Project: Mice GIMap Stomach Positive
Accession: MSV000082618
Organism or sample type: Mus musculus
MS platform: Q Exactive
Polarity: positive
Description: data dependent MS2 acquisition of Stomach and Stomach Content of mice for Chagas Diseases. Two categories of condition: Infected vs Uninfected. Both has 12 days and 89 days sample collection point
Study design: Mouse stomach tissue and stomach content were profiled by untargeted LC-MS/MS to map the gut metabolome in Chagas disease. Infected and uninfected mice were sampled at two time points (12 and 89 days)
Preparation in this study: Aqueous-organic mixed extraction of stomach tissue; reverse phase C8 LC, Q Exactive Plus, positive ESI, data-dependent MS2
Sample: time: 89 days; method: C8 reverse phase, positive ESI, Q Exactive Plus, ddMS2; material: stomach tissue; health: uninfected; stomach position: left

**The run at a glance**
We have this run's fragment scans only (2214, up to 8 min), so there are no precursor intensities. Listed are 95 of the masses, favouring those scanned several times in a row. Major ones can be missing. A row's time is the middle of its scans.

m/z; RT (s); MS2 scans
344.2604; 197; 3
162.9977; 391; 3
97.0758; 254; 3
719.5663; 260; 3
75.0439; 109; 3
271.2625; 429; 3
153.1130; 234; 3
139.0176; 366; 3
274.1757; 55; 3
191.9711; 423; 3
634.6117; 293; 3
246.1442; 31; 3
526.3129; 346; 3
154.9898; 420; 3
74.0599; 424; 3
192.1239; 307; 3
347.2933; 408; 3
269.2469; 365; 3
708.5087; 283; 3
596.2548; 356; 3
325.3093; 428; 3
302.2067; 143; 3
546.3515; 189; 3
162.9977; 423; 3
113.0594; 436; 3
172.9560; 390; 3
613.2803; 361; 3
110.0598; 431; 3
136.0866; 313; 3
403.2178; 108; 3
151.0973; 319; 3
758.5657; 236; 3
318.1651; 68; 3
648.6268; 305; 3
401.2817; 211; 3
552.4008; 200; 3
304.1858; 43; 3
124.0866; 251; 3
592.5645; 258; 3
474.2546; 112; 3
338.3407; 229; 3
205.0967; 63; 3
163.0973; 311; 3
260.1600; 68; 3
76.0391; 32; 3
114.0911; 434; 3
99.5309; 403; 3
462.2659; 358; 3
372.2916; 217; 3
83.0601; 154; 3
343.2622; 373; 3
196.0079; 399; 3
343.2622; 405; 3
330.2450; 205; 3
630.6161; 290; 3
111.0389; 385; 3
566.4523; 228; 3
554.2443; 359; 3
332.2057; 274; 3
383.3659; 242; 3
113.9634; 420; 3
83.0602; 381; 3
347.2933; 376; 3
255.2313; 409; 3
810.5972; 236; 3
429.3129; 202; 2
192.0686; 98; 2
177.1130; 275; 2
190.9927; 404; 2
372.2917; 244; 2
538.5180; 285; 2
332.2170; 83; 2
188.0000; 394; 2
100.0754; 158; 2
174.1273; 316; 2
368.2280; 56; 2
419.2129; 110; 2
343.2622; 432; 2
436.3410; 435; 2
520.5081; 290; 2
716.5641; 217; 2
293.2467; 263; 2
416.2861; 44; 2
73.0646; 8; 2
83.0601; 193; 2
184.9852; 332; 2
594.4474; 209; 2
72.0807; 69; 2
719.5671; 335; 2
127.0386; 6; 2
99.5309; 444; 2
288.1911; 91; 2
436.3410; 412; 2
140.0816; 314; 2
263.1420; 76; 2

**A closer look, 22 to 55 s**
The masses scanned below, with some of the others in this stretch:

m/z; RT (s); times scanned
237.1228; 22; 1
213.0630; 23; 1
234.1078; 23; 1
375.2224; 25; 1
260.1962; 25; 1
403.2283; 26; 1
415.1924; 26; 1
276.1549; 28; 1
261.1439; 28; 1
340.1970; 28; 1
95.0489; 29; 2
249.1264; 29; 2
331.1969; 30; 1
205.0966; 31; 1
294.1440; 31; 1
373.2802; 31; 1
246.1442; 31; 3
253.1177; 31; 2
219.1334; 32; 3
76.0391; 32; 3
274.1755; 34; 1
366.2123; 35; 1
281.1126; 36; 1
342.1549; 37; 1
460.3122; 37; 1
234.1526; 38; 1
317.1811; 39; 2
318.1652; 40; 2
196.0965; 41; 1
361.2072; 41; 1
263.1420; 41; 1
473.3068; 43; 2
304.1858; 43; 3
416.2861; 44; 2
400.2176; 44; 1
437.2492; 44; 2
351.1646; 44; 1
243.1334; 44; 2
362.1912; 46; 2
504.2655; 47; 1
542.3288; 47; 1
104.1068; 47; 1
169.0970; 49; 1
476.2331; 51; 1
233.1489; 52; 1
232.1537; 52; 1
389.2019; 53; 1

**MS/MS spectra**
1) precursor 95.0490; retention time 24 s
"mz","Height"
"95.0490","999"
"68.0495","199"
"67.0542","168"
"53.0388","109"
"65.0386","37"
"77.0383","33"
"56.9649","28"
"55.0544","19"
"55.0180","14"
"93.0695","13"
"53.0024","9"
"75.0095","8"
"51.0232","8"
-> Composition C6H7O+; not identified further. Confidence 1.00.
Annotated peaks: m/z 95.0490 C6H7O+ (precursor); m/z 77.0383 C6H5+ (loss of H2O); m/z 67.0542 C5H7+ (loss of CO); m/z 65.0386 C5H5+ (loss of CH2O); m/z 55.0180 C3H3O+ (loss of C3H4); m/z 53.0388 C4H5+ (loss of C2H2O); m/z 53.0024 C3HO+ (loss of C3H6)

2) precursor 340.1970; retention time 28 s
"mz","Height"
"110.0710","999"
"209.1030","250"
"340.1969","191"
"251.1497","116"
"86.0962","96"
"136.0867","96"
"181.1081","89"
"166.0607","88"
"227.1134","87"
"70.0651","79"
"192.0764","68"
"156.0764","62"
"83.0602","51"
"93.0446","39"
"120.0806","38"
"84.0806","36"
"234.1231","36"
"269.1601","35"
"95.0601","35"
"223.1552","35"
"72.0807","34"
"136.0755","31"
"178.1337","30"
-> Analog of Histidinyl-Leucine (CC(C)CC(NC(=O)C(N)Cc1c[nH]cn1)C(=O)O); mass difference +71.0371, +C3H5NO. (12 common, 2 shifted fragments) That gives C15H25N5O4 ([M+H]+). The formula is firmer than the structure.
Annotated peaks: m/z 340.1969 C15H26N5O4+ (precursor); m/z 269.1601 C12H21N4O3+ (loss of C3H5NO); m/z 251.1497 C12H19N4O2+ (loss of C3H7NO2); m/z 227.1134 C9H15N4O3+; m/z 223.1552 C11H19N4O+; m/z 209.1030 C9H13N4O2+; m/z 181.1081 C8H13N4O+; m/z 178.1337 C10H16N3+; m/z 166.0607 C7H8N3O2+; m/z 156.0764 C6H10N3O2+; m/z 136.0755 C8H10NO+; m/z 120.0806 C8H10N+; m/z 110.0710 C5H8N3+; m/z 95.0601 C5H7N2+; m/z 86.0962 C5H12N+; m/z 84.0806 C5H10N+; m/z 83.0602 C4H7N2+; m/z 72.0807 C4H10N+; m/z 70.0651 C4H8N+

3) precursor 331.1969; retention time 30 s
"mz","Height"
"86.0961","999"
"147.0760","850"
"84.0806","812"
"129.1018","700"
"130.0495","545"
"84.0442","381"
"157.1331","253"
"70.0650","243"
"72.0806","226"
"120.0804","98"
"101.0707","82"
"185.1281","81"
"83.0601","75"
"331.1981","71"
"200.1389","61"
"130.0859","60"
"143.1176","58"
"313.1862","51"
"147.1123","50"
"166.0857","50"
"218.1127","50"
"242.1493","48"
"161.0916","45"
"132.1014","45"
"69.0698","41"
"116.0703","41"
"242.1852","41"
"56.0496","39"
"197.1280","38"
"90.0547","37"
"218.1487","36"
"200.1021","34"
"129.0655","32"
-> Ion C14H27N4O5+, likely [M+H]+ of C14H26N4O5; structure open. Confidence 0.97.
Chance of each structure for C14H26N4O5 [M+H]+: Ala-Leu-Gln, CC(C)CC(NC(=O)C(C)N)C(=O)NC(CCC(N)=O)C(=O)O 0.10; Ile-Ala-Gln, CCC(C)C(N)C(=O)NC(C)C(=O)NC(CCC(N)=O)C(=O)O 0.06; Leu-Ala-Gln, CC(C)CC(N)C(=O)NC(C)C(=O)NC(CCC(N)=O)C(=O)O 0.05; Ala-Ile-Gln, CCC(C)C(NC(=O)C(C)N)C(=O)NC(CCC(N)=O)C(=O)O 0.05; other 0.74
Annotated peaks: m/z 331.1981 C14H27N4O5+ (precursor); m/z 313.1862 C14H25N4O4+ (loss of H2O); m/z 242.1852 C12H24N3O2+ (loss of C2H3NO3); m/z 242.1493 C11H20N3O3+ (loss of C3H7NO2); m/z 218.1127 C8H16N3O4+; m/z 200.1389 C9H18N3O2+; m/z 185.1281 C9H17N2O2+; m/z 166.0857 C9H12NO2+; m/z 161.0916 C6H13N2O3+; m/z 157.1331 C8H17N2O+; m/z 147.1123 C6H15N2O2+; m/z 147.0760 C5H11N2O3+; m/z 143.1176 C7H15N2O+; m/z 132.1014 C6H14NO2+; m/z 130.0859 C6H12NO2+; m/z 130.0495 C5H8NO3+; m/z 129.1018 C6H13N2O+; m/z 120.0804 C8H10N+; m/z 116.0703 C5H10NO2+; m/z 101.0707 C4H9N2O+; m/z 86.0961 C5H12N+; m/z 84.0806 C5H10N+; m/z 84.0442 C4H6NO+; m/z 83.0601 C4H7N2+; m/z 72.0806 C4H10N+; m/z 70.0650 C4H8N+; m/z 69.0698 C5H9+

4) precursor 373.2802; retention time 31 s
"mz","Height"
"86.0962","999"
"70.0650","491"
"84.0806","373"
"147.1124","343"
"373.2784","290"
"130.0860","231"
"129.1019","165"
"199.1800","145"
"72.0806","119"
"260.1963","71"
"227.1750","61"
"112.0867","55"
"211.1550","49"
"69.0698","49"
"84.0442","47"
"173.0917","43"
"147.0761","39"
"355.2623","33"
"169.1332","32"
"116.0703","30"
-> C18H36N4O4, [M+H]+: isoleucylisoleucyllysine or an isomer (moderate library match). CCC(C)C(N)C(=O)NC(C(=O)NC(CCCCN)C(=O)O)C(C)CC.
Annotated peaks: m/z 373.2784 C18H37N4O4+ (precursor); m/z 260.1963 C12H26N3O3+; m/z 227.1750 C12H23N2O2+; m/z 199.1800 C11H23N2O+; m/z 147.1124 C6H15N2O2+; m/z 130.0860 C6H12NO2+; m/z 129.1019 C6H13N2O+; m/z 116.0703 C5H10NO2+; m/z 86.0962 C5H12N+; m/z 84.0806 C5H10N+; m/z 84.0442 C4H6NO+; m/z 72.0806 C4H10N+; m/z 70.0650 C4H8N+

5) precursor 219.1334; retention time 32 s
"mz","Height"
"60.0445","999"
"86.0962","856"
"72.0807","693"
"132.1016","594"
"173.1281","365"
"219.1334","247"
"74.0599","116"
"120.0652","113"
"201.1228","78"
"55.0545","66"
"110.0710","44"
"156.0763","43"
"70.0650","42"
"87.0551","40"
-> Ion C9H19N2O4+, likely [M+H]+ of C9H18N2O4; structure open. Confidence 1.00. Likely class: Carboxylic acids and derivatives.
Annotated peaks: m/z 219.1334 C9H19N2O4+ (precursor); m/z 201.1228 C9H17N2O3+ (loss of H2O); m/z 173.1281 C8H17N2O2+ (loss of CH2O2); m/z 132.1016 C6H14NO2+ (loss of C3H5NO2); m/z 120.0652 C4H10NO3+ (loss of C5H9NO); m/z 87.0551 C3H7N2O+; m/z 86.0962 C5H12N+; m/z 74.0599 C3H8NO+; m/z 72.0807 C4H10N+; m/z 70.0650 C4H8N+; m/z 60.0445 C2H6NO+; m/z 55.0545 C4H7+

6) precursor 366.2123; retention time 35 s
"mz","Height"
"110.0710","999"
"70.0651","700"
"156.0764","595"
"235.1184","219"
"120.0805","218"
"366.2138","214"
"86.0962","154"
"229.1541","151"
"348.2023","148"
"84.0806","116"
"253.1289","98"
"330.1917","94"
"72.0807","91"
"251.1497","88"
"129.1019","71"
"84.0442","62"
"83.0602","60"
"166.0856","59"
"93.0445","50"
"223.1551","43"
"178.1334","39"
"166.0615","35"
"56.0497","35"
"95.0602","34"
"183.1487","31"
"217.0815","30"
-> Ion C17H28N5O4+, likely [M+H]+ of C17H27N5O4; structure open. Confidence 0.96.
Chance of each structure for C17H27N5O4 [M+H]+: CC(C)CC(N)C(=O)N1CCCC1C(=O)NC(Cc1cnc[nH]1)C(=O)O 0.49; CCC(C)C(N)C(=O)N1CCCC1C(=O)NC(Cc1cnc[nH]1)C(=O)O 0.06; other 0.45
Annotated peaks: m/z 366.2138 C17H28N5O4+ (precursor); m/z 348.2023 C17H26N5O3+ (loss of H2O); m/z 330.1917 C17H24N5O2+ (loss of 2 H2O); m/z 253.1289 C11H17N4O3+; m/z 251.1497 C12H19N4O2+; m/z 235.1184 C11H15N4O2+; m/z 229.1541 C11H21N2O3+; m/z 223.1551 C11H19N4O+; m/z 166.0856 C9H12NO2+; m/z 156.0764 C6H10N3O2+; m/z 129.1019 C6H13N2O+; m/z 120.0805 C8H10N+; m/z 110.0710 C5H8N3+; m/z 93.0445 C5H5N2+; m/z 86.0962 C5H12N+; m/z 84.0806 C5H10N+; m/z 84.0442 C4H6NO+; m/z 83.0602 C4H7N2+; m/z 72.0807 C4H10N+; m/z 70.0651 C4H8N+

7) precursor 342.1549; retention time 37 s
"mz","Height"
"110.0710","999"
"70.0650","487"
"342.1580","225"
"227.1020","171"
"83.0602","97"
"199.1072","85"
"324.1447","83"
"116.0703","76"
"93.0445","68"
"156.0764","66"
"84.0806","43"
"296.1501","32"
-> Level 3: C17H19N5O3 | [M+H]+ | His Trp from METLIN or isomer | NC(Cc1c[nH]cn1)C(=O)NC(Cc1c[nH]c2ccccc12)C(=O)O.
Annotated peaks: m/z 342.1580 C17H20N5O3+ (precursor); m/z 324.1447 C17H18N5O2+ (loss of H2O); m/z 296.1501 C16H18N5O+ (loss of CH2O2); m/z 156.0764 C6H10N3O2+; m/z 110.0710 C5H8N3+; m/z 83.0602 C4H7N2+

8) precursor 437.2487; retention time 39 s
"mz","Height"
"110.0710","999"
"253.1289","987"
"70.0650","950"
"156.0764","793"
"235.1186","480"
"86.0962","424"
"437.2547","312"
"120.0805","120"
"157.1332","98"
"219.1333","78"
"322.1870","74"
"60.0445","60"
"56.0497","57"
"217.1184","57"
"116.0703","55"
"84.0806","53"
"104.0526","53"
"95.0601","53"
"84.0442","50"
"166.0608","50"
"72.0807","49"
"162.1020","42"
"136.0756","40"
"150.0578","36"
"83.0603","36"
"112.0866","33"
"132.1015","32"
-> Ion C20H33N6O5+, likely [M+H]+ of C20H32N6O5; structure open. Confidence 0.99.
Chance of each structure for C20H32N6O5 [M+H]+: CCC(C)C(NC(=O)C(C)N)C(=O)N1CCCC1C(=O)NC(Cc1cnc[nH]1)C(=O)O (in silico) 0.08; CC(C)CC(NC(=O)C(C)N)C(=O)N1CCCC1C(=O)NC(Cc1cnc[nH]1)C(=O)O (in silico) 0.07; other 0.85
Annotated peaks: m/z 437.2547 C20H33N6O5+ (precursor); m/z 322.1870 C15H24N5O3+; m/z 253.1289 C11H17N4O3+; m/z 235.1186 C11H15N4O2+; m/z 219.1333 C9H19N2O4+; m/z 166.0608 C7H8N3O2+; m/z 162.1020 C9H12N3+; m/z 157.1332 C8H17N2O+; m/z 156.0764 C6H10N3O2+; m/z 136.0756 C8H10NO+; m/z 120.0805 C8H10N+; m/z 116.0703 C5H10NO2+; m/z 110.0710 C5H8N3+; m/z 95.0601 C5H7N2+; m/z 86.0962 C5H12N+; m/z 84.0806 C5H10N+; m/z 84.0442 C4H6NO+; m/z 72.0807 C4H10N+; m/z 70.0650 C4H8N+; m/z 60.0445 C2H6NO+; m/z 56.0497 C3H6N+

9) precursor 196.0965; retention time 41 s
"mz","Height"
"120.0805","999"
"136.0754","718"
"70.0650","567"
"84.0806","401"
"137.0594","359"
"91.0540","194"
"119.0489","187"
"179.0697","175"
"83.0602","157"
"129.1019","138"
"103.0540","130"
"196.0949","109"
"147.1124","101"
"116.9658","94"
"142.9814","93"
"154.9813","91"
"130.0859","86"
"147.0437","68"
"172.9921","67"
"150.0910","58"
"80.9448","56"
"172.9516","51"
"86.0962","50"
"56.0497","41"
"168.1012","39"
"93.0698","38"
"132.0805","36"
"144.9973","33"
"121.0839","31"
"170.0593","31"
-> Composition C10H14NO3+; not identified further. Confidence 0.98.
Annotated peaks: m/z 196.0949 C10H14NO3+ (precursor); m/z 179.0697 C10H11O3+ (loss of NH3); m/z 150.0910 C9H12NO+ (loss of CH2O2); m/z 147.0437 C9H7O2+; m/z 137.0594 C8H9O2+ (loss of C2H5NO); m/z 136.0754 C8H10NO+ (loss of C2H4O2); m/z 130.0859 C6H12NO2+ (loss of C4H2O); m/z 120.0805 C8H10N+ (loss of C2H4O3); m/z 119.0489 C8H7O+ (loss of C2H7NO2); m/z 103.0540 C8H7+ (loss of C2H7NO3); m/z 91.0540 C7H7+; m/z 84.0806 C5H10N+; m/z 70.0650 C4H8N+; m/z 56.0497 C3H6N+

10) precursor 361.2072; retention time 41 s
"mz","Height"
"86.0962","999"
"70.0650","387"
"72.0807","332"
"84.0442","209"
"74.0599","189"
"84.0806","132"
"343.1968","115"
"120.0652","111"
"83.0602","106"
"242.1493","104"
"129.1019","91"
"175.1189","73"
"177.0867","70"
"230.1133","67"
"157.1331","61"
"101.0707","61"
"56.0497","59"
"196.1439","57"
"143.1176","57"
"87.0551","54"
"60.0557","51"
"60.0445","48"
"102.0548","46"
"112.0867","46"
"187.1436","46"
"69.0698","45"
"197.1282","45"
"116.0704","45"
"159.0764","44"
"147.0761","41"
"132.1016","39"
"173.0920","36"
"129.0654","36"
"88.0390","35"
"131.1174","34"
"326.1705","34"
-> [M+H]+ of C15H28N4O6; a weak lead is Ile-Gln-Thr, CCC(C)C(N)C(=O)NC(CCC(N)=O)C(=O)NC(C(=O)O)C(C)O or something close to it. Confidence 0.50.
Chance of each structure for C15H28N4O6 [M+H]+: Ile-Gln-Thr, CCC(C)C(N)C(=O)NC(CCC(N)=O)C(=O)NC(C(=O)O)C(C)O 0.25; Leu-Gln-Thr, CC(C)CC(N)C(=O)NC(CCC(N)=O)C(=O)NC(C(=O)O)C(C)O 0.07; other 0.68
Annotated peaks: m/z 343.1968 C15H27N4O5+ (loss of H2O); m/z 242.1493 C11H20N3O3+; m/z 230.1133 C9H16N3O4+; m/z 197.1282 C10H17N2O2+; m/z 196.1439 C10H18N3O+; m/z 187.1436 C9H19N2O2+; m/z 177.0867 C6H13N2O4+; m/z 175.1189 C6H15N4O2+; m/z 159.0764 C6H11N2O3+; m/z 157.1331 C8H17N2O+; m/z 147.0761 C5H11N2O3+; m/z 143.1176 C7H15N2O+; m/z 129.1019 C6H13N2O+; m/z 120.0652 C4H10NO3+; m/z 116.0704 C5H10NO2+; m/z 112.0867 C5H10N3+; m/z 102.0548 C4H8NO2+; m/z 101.0707 C4H9N2O+; m/z 87.0551 C3H7N2O+; m/z 86.0962 C5H12N+; m/z 84.0806 C5H10N+; m/z 84.0442 C4H6NO+; m/z 83.0602 C4H7N2+; m/z 74.0599 C3H8NO+; m/z 72.0807 C4H10N+; m/z 70.0650 C4H8N+; m/z 69.0698 C5H9+; m/z 60.0445 C2H6NO+; m/z 56.0497 C3H6N+

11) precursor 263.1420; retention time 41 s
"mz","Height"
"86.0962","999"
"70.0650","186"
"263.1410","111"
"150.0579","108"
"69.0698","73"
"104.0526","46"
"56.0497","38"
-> Ion C11H23N2O3S+, likely [M+H]+ of C11H22N2O3S; structure open. Confidence 0.94.
Chance of each structure for C11H22N2O3S [M+H]+: Leu-met, CSCCC(NC(=O)C(N)CC(C)C)C(=O)O 0.17; H-Ile-Met-OH, CCC(C)C(N)C(=O)NC(CCSC)C(=O)O 0.07; other 0.76
Annotated peaks: m/z 263.1410 C11H23N2O3S+ (precursor); m/z 150.0579 C5H12NO2S+; m/z 104.0526 C4H10NS+; m/z 86.0962 C5H12N+; m/z 70.0650 C4H8N+; m/z 69.0698 C5H9+

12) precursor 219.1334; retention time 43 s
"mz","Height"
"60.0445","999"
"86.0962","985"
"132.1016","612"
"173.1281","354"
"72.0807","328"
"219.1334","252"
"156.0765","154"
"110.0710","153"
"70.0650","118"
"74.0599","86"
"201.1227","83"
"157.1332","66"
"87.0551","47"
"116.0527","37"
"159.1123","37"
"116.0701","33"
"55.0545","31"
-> Ion C9H19N2O4+, likely [M+H]+ of C9H18N2O4; structure open. Confidence 1.00. Likely class: Carboxylic acids and derivatives.
Annotated peaks: m/z 219.1334 C9H19N2O4+ (precursor); m/z 201.1227 C9H17N2O3+ (loss of H2O); m/z 173.1281 C8H17N2O2+ (loss of CH2O2); m/z 157.1332 C8H17N2O+ (loss of CH2O3); m/z 132.1016 C6H14NO2+ (loss of C3H5NO2); m/z 87.0551 C3H7N2O+; m/z 86.0962 C5H12N+; m/z 74.0599 C3H8NO+; m/z 72.0807 C4H10N+; m/z 70.0650 C4H8N+; m/z 60.0445 C2H6NO+

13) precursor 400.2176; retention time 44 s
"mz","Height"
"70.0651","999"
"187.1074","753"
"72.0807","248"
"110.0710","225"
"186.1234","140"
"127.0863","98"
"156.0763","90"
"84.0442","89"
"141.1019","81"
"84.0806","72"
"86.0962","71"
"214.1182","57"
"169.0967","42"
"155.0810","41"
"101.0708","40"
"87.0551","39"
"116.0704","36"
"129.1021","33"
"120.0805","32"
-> Ion C17H30N5O6+, likely [M+H]+ of C17H29N5O6; structure open. Confidence 0.98.
Chance of each structure for C17H29N5O6 [M+H]+: CC(NC(=O)C1CCCN1C(=O)C(NC(=O)C(N)CC(N)=O)C(C)C)C(=O)O (in silico) 0.18; other 0.82
Annotated peaks: m/z 214.1182 C9H16N3O3+; m/z 187.1074 C8H15N2O3+; m/z 186.1234 C8H16N3O2+; m/z 169.0967 C8H13N2O2+; m/z 156.0763 C6H10N3O2+; m/z 155.0810 C7H11N2O2+; m/z 141.1019 C7H13N2O+; m/z 127.0863 C6H11N2O+; m/z 110.0710 C5H8N3+; m/z 101.0708 C4H9N2O+; m/z 86.0962 C5H12N+; m/z 84.0806 C5H10N+; m/z 84.0442 C4H6NO+; m/z 72.0807 C4H10N+; m/z 70.0651 C4H8N+

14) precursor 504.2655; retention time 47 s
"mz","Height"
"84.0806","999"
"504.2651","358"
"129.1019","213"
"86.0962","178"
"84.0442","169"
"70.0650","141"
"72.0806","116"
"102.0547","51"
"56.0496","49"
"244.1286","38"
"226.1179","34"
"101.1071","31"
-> Composition C21H38N5O9+; not identified further. Confidence 0.98.
Annotated peaks: m/z 504.2651 C21H38N5O9+ (precursor); m/z 129.1019 C6H13N2O+; m/z 102.0547 C4H8NO2+; m/z 86.0962 C5H12N+; m/z 84.0806 C5H10N+; m/z 84.0442 C4H6NO+; m/z 72.0806 C4H10N+; m/z 70.0650 C4H8N+; m/z 56.0496 C3H6N+

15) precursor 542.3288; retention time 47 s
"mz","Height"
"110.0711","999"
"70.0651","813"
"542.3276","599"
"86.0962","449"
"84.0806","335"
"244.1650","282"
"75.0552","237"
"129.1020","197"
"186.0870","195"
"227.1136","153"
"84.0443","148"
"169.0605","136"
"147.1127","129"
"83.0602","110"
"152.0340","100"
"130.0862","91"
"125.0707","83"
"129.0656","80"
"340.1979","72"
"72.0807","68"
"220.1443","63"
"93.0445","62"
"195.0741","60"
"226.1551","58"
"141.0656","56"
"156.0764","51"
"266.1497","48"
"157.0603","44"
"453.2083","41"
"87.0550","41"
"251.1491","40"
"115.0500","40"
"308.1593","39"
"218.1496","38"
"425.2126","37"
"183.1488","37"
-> Ion C24H44N7O7+, likely [M+H]+ of C24H43N7O7; structure open. Confidence 0.97.
Annotated peaks: m/z 542.3276 C24H44N7O7+ (precursor); m/z 340.1979 C15H26N5O4+; m/z 266.1497 C13H20N3O3+; m/z 244.1650 C11H22N3O3+; m/z 227.1136 C9H15N4O3+; m/z 226.1551 C11H20N3O2+; m/z 220.1443 C12H18N3O+; m/z 186.0870 C7H12N3O3+; m/z 169.0605 C7H9N2O3+; m/z 157.0603 C6H9N2O3+; m/z 156.0764 C6H10N3O2+; m/z 152.0340 C7H6NO3+; m/z 147.1127 C6H15N2O2+; m/z 141.0656 C6H9N2O2+; m/z 130.0862 C6H12NO2+; m/z 129.1020 C6H13N2O+; m/z 129.0656 C5H9N2O2+; m/z 125.0707 C6H9N2O+; m/z 110.0711 C5H8N3+; m/z 93.0445 C5H5N2+; m/z 87.0550 C3H7N2O+; m/z 86.0962 C5H12N+; m/z 84.0806 C5H10N+; m/z 84.0443 C4H6NO+; m/z 83.0602 C4H7N2+; m/z 75.0552 C2H7N2O+; m/z 72.0807 C4H10N+; m/z 70.0651 C4H8N+

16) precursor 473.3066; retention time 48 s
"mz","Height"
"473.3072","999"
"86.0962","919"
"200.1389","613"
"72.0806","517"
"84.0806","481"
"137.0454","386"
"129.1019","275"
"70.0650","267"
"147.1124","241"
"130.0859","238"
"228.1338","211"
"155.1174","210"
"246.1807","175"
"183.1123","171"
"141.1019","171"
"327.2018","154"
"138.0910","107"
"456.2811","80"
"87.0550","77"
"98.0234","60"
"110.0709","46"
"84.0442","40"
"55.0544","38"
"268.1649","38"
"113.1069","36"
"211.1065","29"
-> Ion C21H41N6O6+, likely [M+H]+ of C21H40N6O6; structure open. Confidence 1.00.
Chance of each structure for C21H40N6O6 [M+H]+: CC(C)CC(NC(=O)C(N)CC(N)=O)C(=O)NC(C(=O)NC(CCCCN)C(=O)O)C(C)C (in silico) 0.17; CCC(C)C(NC(=O)C(N)CC(N)=O)C(=O)NC(C(=O)NC(CCCCN)C(=O)O)C(C)C (in silico) 0.05; other 0.78
Annotated peaks: m/z 473.3072 C21H41N6O6+ (precursor); m/z 456.2811 C21H38N5O6+ (loss of NH3); m/z 327.2018 C15H27N4O4+; m/z 268.1649 C13H22N3O3+; m/z 246.1807 C11H24N3O3+; m/z 228.1338 C10H18N3O3+; m/z 200.1389 C9H18N3O2+; m/z 183.1123 C9H15N2O2+; m/z 155.1174 C8H15N2O+; m/z 147.1124 C6H15N2O2+; m/z 141.1019 C7H13N2O+; m/z 138.0910 C8H12NO+; m/z 137.0454 C5H5N4O+; m/z 130.0859 C6H12NO2+; m/z 129.1019 C6H13N2O+; m/z 110.0709 C5H8N3+; m/z 98.0234 C4H4NO2+; m/z 87.0550 C3H7N2O+; m/z 86.0962 C5H12N+; m/z 84.0806 C5H10N+; m/z 84.0442 C4H6NO+; m/z 72.0806 C4H10N+; m/z 70.0650 C4H8N+; m/z 55.0544 C4H7+

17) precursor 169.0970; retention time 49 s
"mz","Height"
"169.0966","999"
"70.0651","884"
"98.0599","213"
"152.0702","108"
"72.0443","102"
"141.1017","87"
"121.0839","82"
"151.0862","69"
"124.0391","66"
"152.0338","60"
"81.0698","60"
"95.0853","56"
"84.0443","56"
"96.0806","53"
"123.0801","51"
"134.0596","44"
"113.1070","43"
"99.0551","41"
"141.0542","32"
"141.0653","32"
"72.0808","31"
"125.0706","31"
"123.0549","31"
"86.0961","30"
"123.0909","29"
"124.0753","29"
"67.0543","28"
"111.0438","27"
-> Composition C8H13N2O2+; not identified further. Confidence 1.00.
Annotated peaks: m/z 169.0966 C8H13N2O2+ (precursor); m/z 152.0702 C8H10NO2+ (loss of NH3); m/z 151.0862 C8H11N2O+ (loss of H2O); m/z 141.1017 C7H13N2O+ (loss of CO); m/z 134.0596 C8H8NO+ (loss of H2O + NH3); m/z 124.0391 C6H6NO2+ (loss of C2H7N); m/z 113.1070 C6H13N2+ (loss of C2O2); m/z 99.0551 C4H7N2O+ (loss of C4H6O); m/z 98.0599 C5H8NO+ (loss of C3H5NO); m/z 96.0806 C6H10N+ (loss of C2H3NO2); m/z 95.0853 C7H11+ (loss of CH2N2O2); m/z 84.0443 C4H6NO+ (loss of C4H7NO); m/z 81.0698 C6H9+ (loss of C2H4N2O2); m/z 72.0443 C3H6NO+ (loss of C5H7NO); m/z 70.0651 C4H8N+ (loss of C4H5NO2)

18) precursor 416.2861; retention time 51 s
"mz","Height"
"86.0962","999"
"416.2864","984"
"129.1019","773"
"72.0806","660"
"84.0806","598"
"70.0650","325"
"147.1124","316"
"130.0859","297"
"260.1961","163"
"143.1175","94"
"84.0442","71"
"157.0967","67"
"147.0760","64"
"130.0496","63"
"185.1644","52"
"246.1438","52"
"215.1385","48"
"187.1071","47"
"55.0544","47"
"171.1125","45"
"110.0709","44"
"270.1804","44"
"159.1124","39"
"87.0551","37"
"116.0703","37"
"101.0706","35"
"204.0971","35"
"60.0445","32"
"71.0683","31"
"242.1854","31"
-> Ion C19H38N5O5+, likely [M+H]+ of C19H37N5O5; structure open. Confidence 0.99. Likely class: Polypeptides.
Annotated peaks: m/z 416.2864 C19H38N5O5+ (precursor); m/z 270.1804 C13H24N3O3+; m/z 260.1961 C12H26N3O3+; m/z 246.1438 C10H20N3O4+; m/z 215.1385 C10H19N2O3+; m/z 187.1071 C8H15N2O3+; m/z 185.1644 C10H21N2O+; m/z 171.1125 C8H15N2O2+; m/z 157.0967 C7H13N2O2+; m/z 147.1124 C6H15N2O2+; m/z 147.0760 C5H11N2O3+; m/z 143.1175 C7H15N2O+; m/z 130.0859 C6H12NO2+; m/z 130.0496 C5H8NO3+; m/z 129.1019 C6H13N2O+; m/z 110.0709 C5H8N3+; m/z 86.0962 C5H12N+; m/z 84.0806 C5H10N+; m/z 84.0442 C4H6NO+; m/z 72.0806 C4H10N+; m/z 70.0650 C4H8N+; m/z 55.0544 C4H7+

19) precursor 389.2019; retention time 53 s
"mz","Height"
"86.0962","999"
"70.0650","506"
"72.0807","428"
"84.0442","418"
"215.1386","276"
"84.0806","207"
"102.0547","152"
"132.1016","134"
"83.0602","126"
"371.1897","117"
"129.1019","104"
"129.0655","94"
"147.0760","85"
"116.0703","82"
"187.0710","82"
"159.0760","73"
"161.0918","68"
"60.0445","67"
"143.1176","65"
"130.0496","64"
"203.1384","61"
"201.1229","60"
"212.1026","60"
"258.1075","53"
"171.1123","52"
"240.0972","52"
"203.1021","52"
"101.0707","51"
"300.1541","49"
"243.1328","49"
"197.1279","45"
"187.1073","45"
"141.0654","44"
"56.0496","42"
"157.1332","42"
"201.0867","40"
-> Ion C16H29N4O7+, likely [M+H]+ of C16H28N4O7; structure open. Confidence 0.92.
Chance of each structure for C16H28N4O7 [M+H]+: Gln-Glu-Leu, CC(C)CC(NC(=O)C(CCC(=O)O)NC(=O)C(N)CCC(N)=O)C(=O)O 0.33; Gln-Glu-Ile, CCC(C)C(NC(=O)C(CCC(=O)O)NC(=O)C(N)CCC(N)=O)C(=O)O 0.09; Glu-Gln-Leu, CC(C)CC(NC(=O)C(CCC(N)=O)NC(=O)C(N)CCC(=O)O)C(=O)O 0.08; other 0.50
Annotated peaks: m/z 300.1541 C13H22N3O5+ (loss of C3H7NO2); m/z 258.1075 C10H16N3O5+; m/z 243.1328 C11H19N2O4+; m/z 240.0972 C10H14N3O4+; m/z 215.1386 C10H19N2O3+; m/z 212.1026 C9H14N3O3+; m/z 203.1384 C9H19N2O3+; m/z 203.1021 C8H15N2O4+; m/z 201.1229 C9H17N2O3+; m/z 197.1279 C10H17N2O2+; m/z 187.1073 C8H15N2O3+; m/z 187.0710 C7H11N2O4+; m/z 171.1123 C8H15N2O2+; m/z 161.0918 C6H13N2O3+; m/z 159.0760 C6H11N2O3+; m/z 157.1332 C8H17N2O+; m/z 147.0760 C5H11N2O3+; m/z 143.1176 C7H15N2O+; m/z 141.0654 C6H9N2O2+; m/z 132.1016 C6H14NO2+; m/z 130.0496 C5H8NO3+; m/z 129.1019 C6H13N2O+; m/z 129.0655 C5H9N2O2+; m/z 116.0703 C5H10NO2+; m/z 102.0547 C4H8NO2+; m/z 101.0707 C4H9N2O+; m/z 86.0962 C5H12N+; m/z 84.0806 C5H10N+; m/z 84.0442 C4H6NO+; m/z 83.0602 C4H7N2+; m/z 72.0807 C4H10N+; m/z 70.0650 C4H8N+; m/z 60.0445 C2H6NO+; m/z 56.0496 C3H6N+

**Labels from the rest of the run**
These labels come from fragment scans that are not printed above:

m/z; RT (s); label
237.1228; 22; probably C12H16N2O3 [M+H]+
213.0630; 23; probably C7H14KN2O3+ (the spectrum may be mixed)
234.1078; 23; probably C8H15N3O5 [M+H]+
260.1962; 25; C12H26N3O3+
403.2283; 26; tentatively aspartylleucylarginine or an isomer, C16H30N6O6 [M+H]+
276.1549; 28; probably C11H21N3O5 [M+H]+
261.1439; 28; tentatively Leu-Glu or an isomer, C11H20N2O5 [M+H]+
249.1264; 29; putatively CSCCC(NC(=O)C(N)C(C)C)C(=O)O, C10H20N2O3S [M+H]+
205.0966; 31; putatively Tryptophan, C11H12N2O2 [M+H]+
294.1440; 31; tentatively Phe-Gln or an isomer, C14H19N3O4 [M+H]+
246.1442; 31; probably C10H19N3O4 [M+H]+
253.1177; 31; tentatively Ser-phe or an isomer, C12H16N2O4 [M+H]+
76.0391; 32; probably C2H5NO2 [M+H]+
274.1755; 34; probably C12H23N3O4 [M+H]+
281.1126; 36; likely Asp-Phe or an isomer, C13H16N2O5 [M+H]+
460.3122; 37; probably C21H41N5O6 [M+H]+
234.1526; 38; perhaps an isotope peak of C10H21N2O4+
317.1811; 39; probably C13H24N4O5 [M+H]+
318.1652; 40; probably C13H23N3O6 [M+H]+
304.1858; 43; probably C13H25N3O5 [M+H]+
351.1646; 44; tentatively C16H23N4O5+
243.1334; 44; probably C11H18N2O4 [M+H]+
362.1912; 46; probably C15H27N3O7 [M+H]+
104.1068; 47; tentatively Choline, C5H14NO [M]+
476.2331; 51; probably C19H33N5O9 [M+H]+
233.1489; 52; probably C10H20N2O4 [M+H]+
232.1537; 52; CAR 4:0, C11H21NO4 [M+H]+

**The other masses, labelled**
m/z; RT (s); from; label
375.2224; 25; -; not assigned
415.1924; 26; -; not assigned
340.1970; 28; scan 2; probably C15H25N5O4 [M+H]+
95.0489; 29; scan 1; C6H7O+
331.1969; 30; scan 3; probably C14H26N4O5 [M+H]+
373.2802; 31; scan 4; tentatively isoleucylisoleucyllysine or an isomer, C18H36N4O4 [M+H]+
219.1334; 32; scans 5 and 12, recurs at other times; probably C9H18N2O4 [M+H]+ (perhaps background, or a peak's tail)
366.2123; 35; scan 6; probably C17H27N5O4 [M+H]+
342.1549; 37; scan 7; tentatively His Trp from METLIN or an isomer, C17H19N5O3 [M+H]+
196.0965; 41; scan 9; C10H14NO3+
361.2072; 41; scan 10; tentatively Ile-Gln-Thr or an isomer, C15H28N4O6 [M+H]+
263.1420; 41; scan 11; probably C11H22N2O3S [M+H]+
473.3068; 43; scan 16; probably C21H40N6O6 [M+H]+
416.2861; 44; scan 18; probably C19H37N5O5 [M+H]+
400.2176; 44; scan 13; probably C17H29N5O6 [M+H]+
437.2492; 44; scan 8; probably C20H32N6O5 [M+H]+
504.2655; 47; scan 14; C21H38N5O9+
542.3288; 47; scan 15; probably C24H43N7O7 [M+H]+
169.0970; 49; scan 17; C8H13N2O2+
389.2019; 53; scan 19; probably C16H28N4O7 [M+H]+